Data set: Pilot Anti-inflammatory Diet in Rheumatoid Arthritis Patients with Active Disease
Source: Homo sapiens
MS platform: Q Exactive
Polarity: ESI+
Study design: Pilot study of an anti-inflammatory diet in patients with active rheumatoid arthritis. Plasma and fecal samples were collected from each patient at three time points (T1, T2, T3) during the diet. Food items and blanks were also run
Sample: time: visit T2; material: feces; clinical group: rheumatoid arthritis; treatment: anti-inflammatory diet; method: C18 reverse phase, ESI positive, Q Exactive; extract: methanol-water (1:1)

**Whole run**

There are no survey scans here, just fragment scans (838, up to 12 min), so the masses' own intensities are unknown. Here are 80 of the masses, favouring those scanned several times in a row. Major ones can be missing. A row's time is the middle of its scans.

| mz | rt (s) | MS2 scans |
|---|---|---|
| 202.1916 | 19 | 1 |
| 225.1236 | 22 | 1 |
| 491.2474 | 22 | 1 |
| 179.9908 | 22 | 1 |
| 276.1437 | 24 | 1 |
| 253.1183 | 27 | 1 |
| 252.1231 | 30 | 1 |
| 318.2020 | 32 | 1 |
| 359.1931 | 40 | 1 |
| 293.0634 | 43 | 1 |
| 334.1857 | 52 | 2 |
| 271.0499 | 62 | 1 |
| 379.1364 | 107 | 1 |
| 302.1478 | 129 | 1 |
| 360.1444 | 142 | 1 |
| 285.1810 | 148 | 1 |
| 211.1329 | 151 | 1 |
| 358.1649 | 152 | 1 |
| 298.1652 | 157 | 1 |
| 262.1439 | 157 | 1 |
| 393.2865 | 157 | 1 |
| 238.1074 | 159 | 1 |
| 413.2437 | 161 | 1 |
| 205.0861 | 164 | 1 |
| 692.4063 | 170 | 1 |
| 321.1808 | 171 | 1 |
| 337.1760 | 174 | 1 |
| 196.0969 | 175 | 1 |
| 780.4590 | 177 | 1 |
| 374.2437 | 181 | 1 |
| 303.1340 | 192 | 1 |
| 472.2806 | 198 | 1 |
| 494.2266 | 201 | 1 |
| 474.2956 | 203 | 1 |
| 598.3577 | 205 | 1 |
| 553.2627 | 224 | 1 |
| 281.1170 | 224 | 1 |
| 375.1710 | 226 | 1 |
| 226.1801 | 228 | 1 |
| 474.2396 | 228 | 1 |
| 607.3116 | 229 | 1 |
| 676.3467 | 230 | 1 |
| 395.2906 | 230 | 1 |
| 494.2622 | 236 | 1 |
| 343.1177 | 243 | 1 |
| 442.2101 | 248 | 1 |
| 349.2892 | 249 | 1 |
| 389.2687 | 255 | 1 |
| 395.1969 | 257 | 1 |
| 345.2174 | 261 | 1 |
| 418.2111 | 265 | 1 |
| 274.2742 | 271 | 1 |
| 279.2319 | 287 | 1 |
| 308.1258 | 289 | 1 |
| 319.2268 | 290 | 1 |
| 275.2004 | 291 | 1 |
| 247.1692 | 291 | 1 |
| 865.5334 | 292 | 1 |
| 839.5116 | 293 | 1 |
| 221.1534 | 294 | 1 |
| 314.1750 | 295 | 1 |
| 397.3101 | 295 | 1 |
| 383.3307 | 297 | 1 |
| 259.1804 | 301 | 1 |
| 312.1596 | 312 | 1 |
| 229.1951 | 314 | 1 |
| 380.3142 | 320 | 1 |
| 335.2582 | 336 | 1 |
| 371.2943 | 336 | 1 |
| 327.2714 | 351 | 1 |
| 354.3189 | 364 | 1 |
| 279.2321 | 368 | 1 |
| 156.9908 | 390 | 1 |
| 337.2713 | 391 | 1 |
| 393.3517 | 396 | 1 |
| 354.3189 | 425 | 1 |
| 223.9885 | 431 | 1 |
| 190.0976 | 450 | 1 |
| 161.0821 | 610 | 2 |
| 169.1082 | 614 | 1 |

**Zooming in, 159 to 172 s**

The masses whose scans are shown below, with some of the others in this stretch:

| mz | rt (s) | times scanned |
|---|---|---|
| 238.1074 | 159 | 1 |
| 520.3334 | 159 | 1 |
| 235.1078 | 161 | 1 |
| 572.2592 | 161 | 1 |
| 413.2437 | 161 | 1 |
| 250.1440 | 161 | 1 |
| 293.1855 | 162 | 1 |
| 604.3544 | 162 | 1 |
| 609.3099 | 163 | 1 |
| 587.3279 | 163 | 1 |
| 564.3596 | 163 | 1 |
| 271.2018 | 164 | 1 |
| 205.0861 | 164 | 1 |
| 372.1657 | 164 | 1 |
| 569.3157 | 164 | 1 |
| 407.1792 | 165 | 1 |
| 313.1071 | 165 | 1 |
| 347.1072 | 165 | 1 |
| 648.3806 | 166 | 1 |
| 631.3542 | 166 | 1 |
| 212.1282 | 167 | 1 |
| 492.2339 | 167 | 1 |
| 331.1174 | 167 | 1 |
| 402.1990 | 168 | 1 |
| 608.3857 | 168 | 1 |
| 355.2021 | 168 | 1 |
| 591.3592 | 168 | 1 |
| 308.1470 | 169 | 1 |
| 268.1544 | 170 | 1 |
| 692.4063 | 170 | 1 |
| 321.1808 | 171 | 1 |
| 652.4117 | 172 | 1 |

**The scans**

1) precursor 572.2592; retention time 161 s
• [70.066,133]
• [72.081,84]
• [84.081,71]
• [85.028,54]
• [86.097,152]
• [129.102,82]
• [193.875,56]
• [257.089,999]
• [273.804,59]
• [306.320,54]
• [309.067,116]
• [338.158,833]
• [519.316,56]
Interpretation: Small ions: 129.102 C6H13N2O+, 86.097 C5H12N+, 85.028 C4H5O2+, 84.081 C5H10N+, 72.081 C4H10N+. Often a marker: 86.097 (leucine or isoleucine immonium); isomers are possible. No formula scored well. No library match.

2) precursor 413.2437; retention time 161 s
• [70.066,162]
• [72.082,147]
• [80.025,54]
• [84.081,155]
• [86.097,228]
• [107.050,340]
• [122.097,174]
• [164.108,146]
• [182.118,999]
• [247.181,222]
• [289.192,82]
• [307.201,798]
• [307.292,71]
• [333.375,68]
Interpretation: Ion formula probably C24H33N2O4+.
Peaks:
- m/z 70.066 C4H8N+
- m/z 72.082 C4H10N+
- m/z 84.081 C5H10N+
- m/z 86.097 C5H12N+
- m/z 107.050 C7H7O+
- m/z 122.097 C8H12N+
- m/z 164.108 C10H14NO+
- m/z 182.118 C10H16NO2+
- m/z 247.181 C15H23N2O+
- m/z 289.192 C17H25N2O2+
- m/z 307.201 C17H27N2O3+

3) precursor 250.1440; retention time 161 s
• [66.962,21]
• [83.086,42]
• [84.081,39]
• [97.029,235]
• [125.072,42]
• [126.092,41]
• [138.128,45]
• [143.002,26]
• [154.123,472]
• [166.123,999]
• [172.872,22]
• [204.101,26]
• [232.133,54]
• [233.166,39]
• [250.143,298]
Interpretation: Composition C14H20NO3+; not identified further.
Peaks:
- m/z 83.086 C6H11+
- m/z 97.029 C5H5O2+
- m/z 126.092 C7H12NO+
- m/z 138.128 C9H16N+
- m/z 154.123 C9H16NO+
- m/z 166.123 C10H16NO+
- m/z 232.133 C14H18NO2+
- m/z 250.143 C14H20NO3+ precursor

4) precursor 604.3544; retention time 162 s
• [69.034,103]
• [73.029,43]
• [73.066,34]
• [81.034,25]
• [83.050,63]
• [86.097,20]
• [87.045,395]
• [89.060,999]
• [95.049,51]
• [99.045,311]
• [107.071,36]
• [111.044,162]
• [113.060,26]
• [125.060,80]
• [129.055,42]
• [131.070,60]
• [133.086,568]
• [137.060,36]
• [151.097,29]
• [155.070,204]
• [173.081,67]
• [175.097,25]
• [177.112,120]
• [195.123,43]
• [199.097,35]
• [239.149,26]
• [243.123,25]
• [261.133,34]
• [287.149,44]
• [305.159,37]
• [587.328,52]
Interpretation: Ion C26H54NO14+, likely [M+NH4]+ of C26H50O14; structure open.
Peaks:
- m/z 69.034 C4H5O+
- m/z 73.029 C3H5O2+
- m/z 83.050 C5H7O+
- m/z 87.045 C4H7O2+
- m/z 89.060 C4H9O2+
- m/z 95.049 C6H7O+
- m/z 99.045 C5H7O2+
- m/z 111.044 C6H7O2+
- m/z 125.060 C7H9O2+
- m/z 129.055 C6H9O3+
- m/z 131.070 C6H11O3+
- m/z 133.086 C6H13O3+
- m/z 155.070 C8H11O3+
- m/z 173.081 C8H13O4+
- m/z 177.112 C8H17O4+
- m/z 195.123 C8H19O5+
- m/z 287.149 C14H23O6+
- m/z 587.328 C26H51O14+

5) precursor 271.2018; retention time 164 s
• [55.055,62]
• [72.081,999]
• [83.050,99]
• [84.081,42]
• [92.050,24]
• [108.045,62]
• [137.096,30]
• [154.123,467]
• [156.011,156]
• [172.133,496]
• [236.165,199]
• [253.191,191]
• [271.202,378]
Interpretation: Ion C14H27N2O3+, likely [M+H]+ of C14H26N2O3; structure open.
Candidates for C14H26N2O3 [M+H]+, with the chance of each:
- 0.30 CC(C)C(N)C(=O)NCC1(CC(=O)O)CCCCC1
- 0.70 not listed
Peaks:
- m/z 55.055 C4H7+
- m/z 72.081 C4H10N+
- m/z 83.050 C5H7O+
- m/z 84.081 C5H10N+
- m/z 108.045 C6H6NO+
- m/z 154.123 C9H16NO+
- m/z 172.133 C9H18NO2+
- m/z 236.165 C14H22NO2+
- m/z 253.191 C14H25N2O2+
- m/z 271.202 C14H27N2O3+ precursor

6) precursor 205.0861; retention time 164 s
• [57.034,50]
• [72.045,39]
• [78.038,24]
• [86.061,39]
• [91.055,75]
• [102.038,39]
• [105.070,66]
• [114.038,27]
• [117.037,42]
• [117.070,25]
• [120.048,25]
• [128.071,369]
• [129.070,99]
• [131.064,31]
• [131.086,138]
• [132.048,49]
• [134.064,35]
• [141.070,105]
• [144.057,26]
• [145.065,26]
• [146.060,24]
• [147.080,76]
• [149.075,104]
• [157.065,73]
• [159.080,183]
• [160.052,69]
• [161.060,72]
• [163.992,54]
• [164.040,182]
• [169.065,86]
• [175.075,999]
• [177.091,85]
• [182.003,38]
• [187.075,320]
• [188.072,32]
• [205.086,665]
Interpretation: Composition C12H13O3+; not identified further.
Peaks:
- m/z 57.034 C3H5O+
- m/z 91.055 C7H7+
- m/z 105.070 C8H9+
- m/z 129.070 C10H9+
- m/z 131.086 C10H11+
- m/z 141.070 C11H9+
- m/z 147.080 C10H11O+
- m/z 157.065 C11H9O+
- m/z 159.080 C11H11O+
- m/z 161.060 C10H9O2+
- m/z 169.065 C12H9O+
- m/z 175.075 C11H11O2+
- m/z 177.091 C11H13O2+
- m/z 187.075 C12H11O2+
- m/z 205.086 C12H13O3+ precursor

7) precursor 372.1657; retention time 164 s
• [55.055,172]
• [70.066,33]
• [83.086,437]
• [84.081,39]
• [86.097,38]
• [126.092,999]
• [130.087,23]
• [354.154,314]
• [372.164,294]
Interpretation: Small ions: 126.092 C7H12NO+, 83.086 C6H11+. No formula scored well. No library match.

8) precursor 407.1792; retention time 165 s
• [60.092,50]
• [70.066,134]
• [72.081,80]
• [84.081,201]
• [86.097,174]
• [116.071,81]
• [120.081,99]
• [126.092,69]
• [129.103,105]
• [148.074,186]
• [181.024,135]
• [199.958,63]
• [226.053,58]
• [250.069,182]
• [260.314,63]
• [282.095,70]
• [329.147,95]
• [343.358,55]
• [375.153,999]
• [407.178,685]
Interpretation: Precursor loses CH4O to 375.153. Small ions: 129.103 C6H13N2O+, 126.092 C7H12NO+, 120.081 C8H10N+, 116.071 C5H10NO2+, 86.097 C5H12N+, 84.081 C5H10N+, 72.081 C4H10N+, 70.066 C4H8N+. Often a marker: 86.097 (leucine or isoleucine immonium), 84.081 (lysine or pipecolate immonium); isomers are possible. Tentative formulas, best first: C18H28N2NaO7+, score 0.22. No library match.

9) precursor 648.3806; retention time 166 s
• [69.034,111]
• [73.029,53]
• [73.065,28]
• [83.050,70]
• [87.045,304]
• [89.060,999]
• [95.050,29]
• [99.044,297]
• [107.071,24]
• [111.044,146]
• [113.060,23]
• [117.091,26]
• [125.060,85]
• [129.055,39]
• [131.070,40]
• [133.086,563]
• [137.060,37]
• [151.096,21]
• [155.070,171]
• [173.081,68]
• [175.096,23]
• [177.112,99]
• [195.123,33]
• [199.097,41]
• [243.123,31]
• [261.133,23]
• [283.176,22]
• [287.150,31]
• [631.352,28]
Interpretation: Ion C28H58NO15+, likely [M+NH4]+ of C28H54O15; structure open.
Candidates for C28H54O15 [M+NH4]+, with the chance of each:
- 0.14 OCCOCCOCCOCCOCCOCCOC1COC2C(OCCOCCOCCOCCOCCO)COC12 (in silico)
- 0.86 not listed
Peaks:
- m/z 69.034 C4H5O+
- m/z 73.029 C3H5O2+
- m/z 83.050 C5H7O+
- m/z 87.045 C4H7O2+
- m/z 89.060 C4H9O2+
- m/z 99.044 C5H7O2+
- m/z 111.044 C6H7O2+
- m/z 125.060 C7H9O2+
- m/z 131.070 C6H11O3+
- m/z 133.086 C6H13O3+
- m/z 155.070 C8H11O3+
- m/z 173.081 C8H13O4+
- m/z 177.112 C8H17O4+
- m/z 199.097 C10H15O4+

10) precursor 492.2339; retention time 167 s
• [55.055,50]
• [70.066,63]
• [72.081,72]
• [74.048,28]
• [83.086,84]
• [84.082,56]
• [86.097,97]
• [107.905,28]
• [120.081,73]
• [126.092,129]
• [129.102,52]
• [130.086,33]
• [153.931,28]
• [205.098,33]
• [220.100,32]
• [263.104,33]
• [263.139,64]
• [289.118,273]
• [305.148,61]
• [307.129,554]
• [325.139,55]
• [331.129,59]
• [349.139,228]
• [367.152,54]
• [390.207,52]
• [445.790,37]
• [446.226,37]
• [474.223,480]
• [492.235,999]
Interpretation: Level 4: C24H33N3O8 | [M+H]+.
Peaks:
- m/z 55.055 C4H7+
- m/z 70.066 C4H8N+
- m/z 72.081 C4H10N+
- m/z 83.086 C6H11+
- m/z 84.082 C5H10N+
- m/z 86.097 C5H12N+
- m/z 120.081 C8H10N+
- m/z 126.092 C7H12NO+
- m/z 129.102 C6H13N2O+
- m/z 130.086 C6H12NO2+
- m/z 205.098 C11H13N2O2+
- m/z 263.104 C13H15N2O4+
- m/z 263.139 C14H19N2O3+
- m/z 289.118 C15H17N2O4+
- m/z 307.129 C15H19N2O5+
- m/z 331.129 C17H19N2O5+
- m/z 349.139 C17H21N2O6+
- m/z 474.223 C24H32N3O7+
- m/z 492.235 C24H34N3O8+ precursor

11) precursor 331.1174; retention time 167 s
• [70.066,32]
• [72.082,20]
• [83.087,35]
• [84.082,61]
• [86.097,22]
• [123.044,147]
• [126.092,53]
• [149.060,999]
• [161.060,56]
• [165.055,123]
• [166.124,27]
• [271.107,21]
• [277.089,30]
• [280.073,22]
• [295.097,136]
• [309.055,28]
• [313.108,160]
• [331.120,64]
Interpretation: Ion C18H19O6+, likely [M+H]+ of C18H18O6; structure open.
Candidates for C18H18O6 [M+H]+, with the chance of each:
- 0.13 3,4-bis[(3,4-dihydroxyphenyl)methyl]oxolan-2-one, O=C1OCC(Cc2ccc(O)c(O)c2)C1Cc1ccc(O)c(O)c1
- 0.06 O=C1OCC(Cc2cc(O)cc(O)c2)C1Cc1cc(O)cc(O)c1 (in silico)
- 0.81 not listed
Peaks:
- m/z 123.044 C7H7O2+
- m/z 149.060 C9H9O2+
- m/z 161.060 C10H9O2+
- m/z 165.055 C9H9O3+
- m/z 295.097 C18H15O4+
- m/z 313.108 C18H17O5+
- m/z 331.120 C18H19O6+ precursor

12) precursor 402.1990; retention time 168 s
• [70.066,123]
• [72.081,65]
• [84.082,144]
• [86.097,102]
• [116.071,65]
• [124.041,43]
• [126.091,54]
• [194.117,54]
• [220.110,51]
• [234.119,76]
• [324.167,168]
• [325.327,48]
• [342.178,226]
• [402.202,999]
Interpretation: Ion formula probably C22H26F2N3O2+.
Candidates for C22H25F2N3O2 [M+H]+, with the chance of each:
- 0.07 CN(C)C1CCN(CCCOc2c(F)cc(-c3ccc(C#N)cc3O)cc2F)C1 (in silico)
- 0.03 CN(C)C1CCN(CC(O)COc2c(F)cc(-c3ccc(C#N)cc3)cc2F)C1 (in silico)
- 0.03 CN(C)C1CCN(CCCOc2c(F)cc(-c3ccc(C#N)cc3)c(O)c2F)C1 (in silico)
- 0.87 not listed
Peaks:
- m/z 70.066 C4H8N+
- m/z 72.081 C4H10N+
- m/z 84.082 C5H10N+
- m/z 86.097 C5H12N+
- m/z 116.071 C5H10NO2+
- m/z 126.091 C7H12NO+
- m/z 194.117 C11H16NO2+
- m/z 220.110 C11H14N3O2+
- m/z 342.178 C20H22F2N3+
- m/z 402.202 C22H26F2N3O2+ precursor

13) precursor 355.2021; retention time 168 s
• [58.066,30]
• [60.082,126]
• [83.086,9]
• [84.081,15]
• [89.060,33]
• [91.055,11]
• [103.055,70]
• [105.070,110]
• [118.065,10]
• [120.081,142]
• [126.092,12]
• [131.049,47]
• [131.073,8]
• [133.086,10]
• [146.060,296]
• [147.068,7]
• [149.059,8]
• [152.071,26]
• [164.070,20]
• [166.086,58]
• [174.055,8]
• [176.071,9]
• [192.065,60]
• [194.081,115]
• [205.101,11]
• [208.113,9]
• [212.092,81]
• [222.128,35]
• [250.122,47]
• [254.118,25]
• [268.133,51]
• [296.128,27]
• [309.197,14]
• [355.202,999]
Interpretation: Ion C21H27N2O3+, likely [M]+ of C21H27N2O3; structure open. Class: Carboxylic acids and derivatives.
Candidates for C21H27N2O3 [M]+, with the chance of each:
- 0.22 C[N+](C)(C)C(Cc1ccccc1)C(=O)NC(Cc1ccccc1)C(=O)O (in silico)
- 0.78 not listed
Peaks:
- m/z 58.066 C3H8N+
- m/z 60.082 C3H10N+
- m/z 84.081 C5H10N+
- m/z 103.055 C8H7+
- m/z 105.070 C8H9+
- m/z 120.081 C8H10N+
- m/z 126.092 C7H12NO+
- m/z 131.049 C9H7O+
- m/z 146.060 C9H8NO+
- m/z 152.071 C8H10NO2+
- m/z 164.070 C9H10NO2+
- m/z 166.086 C9H12NO2+
- m/z 192.065 C10H10NO3+
- m/z 194.081 C10H12NO3+
- m/z 222.128 C16H16N+
- m/z 254.118 C16H16NO2+
- m/z 268.133 C17H18NO2+
- m/z 296.128 C18H18NO3+
- m/z 309.197 C20H25N2O+
- m/z 355.202 C21H27N2O3+ precursor

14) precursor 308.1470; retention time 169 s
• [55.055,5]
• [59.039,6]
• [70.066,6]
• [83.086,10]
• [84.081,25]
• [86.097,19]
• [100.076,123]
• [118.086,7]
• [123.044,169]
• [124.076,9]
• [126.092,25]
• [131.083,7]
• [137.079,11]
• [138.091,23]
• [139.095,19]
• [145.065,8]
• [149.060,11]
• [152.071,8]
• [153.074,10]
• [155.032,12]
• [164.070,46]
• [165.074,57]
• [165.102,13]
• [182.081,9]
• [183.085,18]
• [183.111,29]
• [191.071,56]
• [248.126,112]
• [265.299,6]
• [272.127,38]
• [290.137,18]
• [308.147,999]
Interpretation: Precursor loses H2O to 290.137, 2 H2O to 272.127, C2H4O2 to 248.126. Small ions: 138.091 C8H12NO+, 126.092 C7H12NO+, 124.076 C7H10NO+, 123.044 C7H7O2+, 100.076 C5H10NO+, 86.097 C5H12N+, 84.081 C5H10N+, 83.086 C6H11+. Tentative formulas, best first: C14H23NNaO5+, score 0.10. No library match.

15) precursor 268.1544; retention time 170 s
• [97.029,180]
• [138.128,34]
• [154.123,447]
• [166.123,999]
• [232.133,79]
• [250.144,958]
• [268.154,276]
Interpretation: Ion C14H22NO4+, likely [M+H]+ of C14H21NO4; structure open.
Peaks:
- m/z 97.029 C5H5O2+
- m/z 154.123 C9H16NO+
- m/z 166.123 C10H16NO+
- m/z 232.133 C14H18NO2+
- m/z 250.144 C14H20NO3+
- m/z 268.154 C14H22NO4+ precursor

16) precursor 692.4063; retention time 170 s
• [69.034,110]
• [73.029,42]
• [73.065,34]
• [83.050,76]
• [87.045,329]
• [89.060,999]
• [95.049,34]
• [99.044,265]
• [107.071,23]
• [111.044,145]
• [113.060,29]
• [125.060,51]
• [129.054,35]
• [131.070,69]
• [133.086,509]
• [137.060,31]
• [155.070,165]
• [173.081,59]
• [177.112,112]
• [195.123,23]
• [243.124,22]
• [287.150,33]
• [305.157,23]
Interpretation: Ion C30H62NO16+, likely [M+NH4]+ of C30H58O16; structure open.
Peaks:
- m/z 69.034 C4H5O+
- m/z 73.029 C3H5O2+
- m/z 83.050 C5H7O+
- m/z 87.045 C4H7O2+
- m/z 89.060 C4H9O2+
- m/z 99.044 C5H7O2+
- m/z 111.044 C6H7O2+
- m/z 125.060 C7H9O2+
- m/z 131.070 C6H11O3+
- m/z 133.086 C6H13O3+
- m/z 155.070 C8H11O3+
- m/z 173.081 C8H13O4+
- m/z 177.112 C8H17O4+

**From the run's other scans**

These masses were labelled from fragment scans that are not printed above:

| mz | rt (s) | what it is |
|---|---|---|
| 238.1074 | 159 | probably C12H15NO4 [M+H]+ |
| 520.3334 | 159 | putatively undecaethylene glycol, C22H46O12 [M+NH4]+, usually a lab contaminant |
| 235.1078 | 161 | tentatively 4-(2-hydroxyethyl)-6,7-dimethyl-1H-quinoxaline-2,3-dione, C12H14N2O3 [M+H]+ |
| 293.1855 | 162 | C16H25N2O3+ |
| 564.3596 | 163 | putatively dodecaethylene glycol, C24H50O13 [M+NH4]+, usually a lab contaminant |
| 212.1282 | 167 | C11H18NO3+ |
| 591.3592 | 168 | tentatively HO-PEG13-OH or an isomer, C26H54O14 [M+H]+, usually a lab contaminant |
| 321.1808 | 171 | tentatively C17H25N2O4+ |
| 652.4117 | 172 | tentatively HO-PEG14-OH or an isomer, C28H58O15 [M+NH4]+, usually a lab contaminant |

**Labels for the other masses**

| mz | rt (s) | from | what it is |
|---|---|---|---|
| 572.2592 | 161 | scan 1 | unassigned |
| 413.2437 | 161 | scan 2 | tentatively C24H33N2O4+ |
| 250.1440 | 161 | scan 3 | C14H20NO3+ |
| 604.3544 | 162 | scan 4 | probably C26H50O14 [M+NH4]+, in a PEG-type series, so probably a contaminant |
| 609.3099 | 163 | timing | probably [M+Na]+ of the molecule that gives 604.3544 (C26H50O14), in a PEG-type series, so probably a contaminant |
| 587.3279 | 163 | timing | probably [M+H]+ of the molecule that gives 604.3544 (C26H50O14), in a PEG-type series, so probably a contaminant |
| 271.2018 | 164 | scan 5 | probably C14H26N2O3 [M+H]+ |
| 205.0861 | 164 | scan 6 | C12H13O3+ |
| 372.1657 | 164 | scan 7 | unassigned |
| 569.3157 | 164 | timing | probably [M+Na]+ of the molecule that gives 564.3596 (putatively dodecaethylene glycol), usually a lab contaminant |
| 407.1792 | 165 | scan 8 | unassigned |
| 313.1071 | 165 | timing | probably [M+H-H2O]+ of the molecule that gives 331.1174 (C18H18O6) |
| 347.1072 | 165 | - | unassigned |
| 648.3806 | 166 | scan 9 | probably C28H54O15 [M+NH4]+, in a PEG-type series, so probably a contaminant |
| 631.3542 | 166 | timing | probably [M+H]+ of the molecule that gives 648.3806 (C28H54O15), in a PEG-type series, so probably a contaminant |
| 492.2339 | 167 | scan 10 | probably C24H33N3O8 [M+H]+ |
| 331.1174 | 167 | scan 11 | probably C18H18O6 [M+H]+ |
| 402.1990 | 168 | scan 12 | tentatively C22H26F2N3O2+ |
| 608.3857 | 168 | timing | probably [M+NH4]+ of the molecule that gives 591.3592 (tentatively HO-PEG13-OH or an isomer), usually a lab contaminant |
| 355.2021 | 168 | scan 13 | probably C21H27N2O3 [M]+ |
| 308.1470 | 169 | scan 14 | unassigned |
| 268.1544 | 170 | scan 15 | probably C14H21NO4 [M+H]+ |
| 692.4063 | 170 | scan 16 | probably C30H58O16 [M+NH4]+, in a PEG-type series, so probably a contaminant |

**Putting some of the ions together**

- At 162 s, 3 masses probably come from one molecule, C26H50O14, in a PEG-type series, so probably a contaminant: 604.3544 [M+NH4]+, 587.3279 [M+H]+ and 609.3099 [M+Na]+.
- At 163 s, 2 masses probably come from one molecule, putatively dodecaethylene glycol (C24H50O13), usually a lab contaminant: 564.3596 [M+NH4]+ and 569.3157 [M+Na]+.
- At 166 s, 2 masses probably come from one molecule, C28H54O15, in a PEG-type series, so probably a contaminant: 648.3806 [M+NH4]+ and 631.3542 [M+H]+.
- At 167 s, 2 masses probably come from one molecule, C18H18O6: 331.1174 [M+H]+ and 313.1071 [M+H-H2O]+.
- At 168 s, 2 masses probably come from one molecule, tentatively HO-PEG13-OH or an isomer (C26H54O14), usually a lab contaminant: 591.3592 [M+H]+ and 608.3857 [M+NH4]+.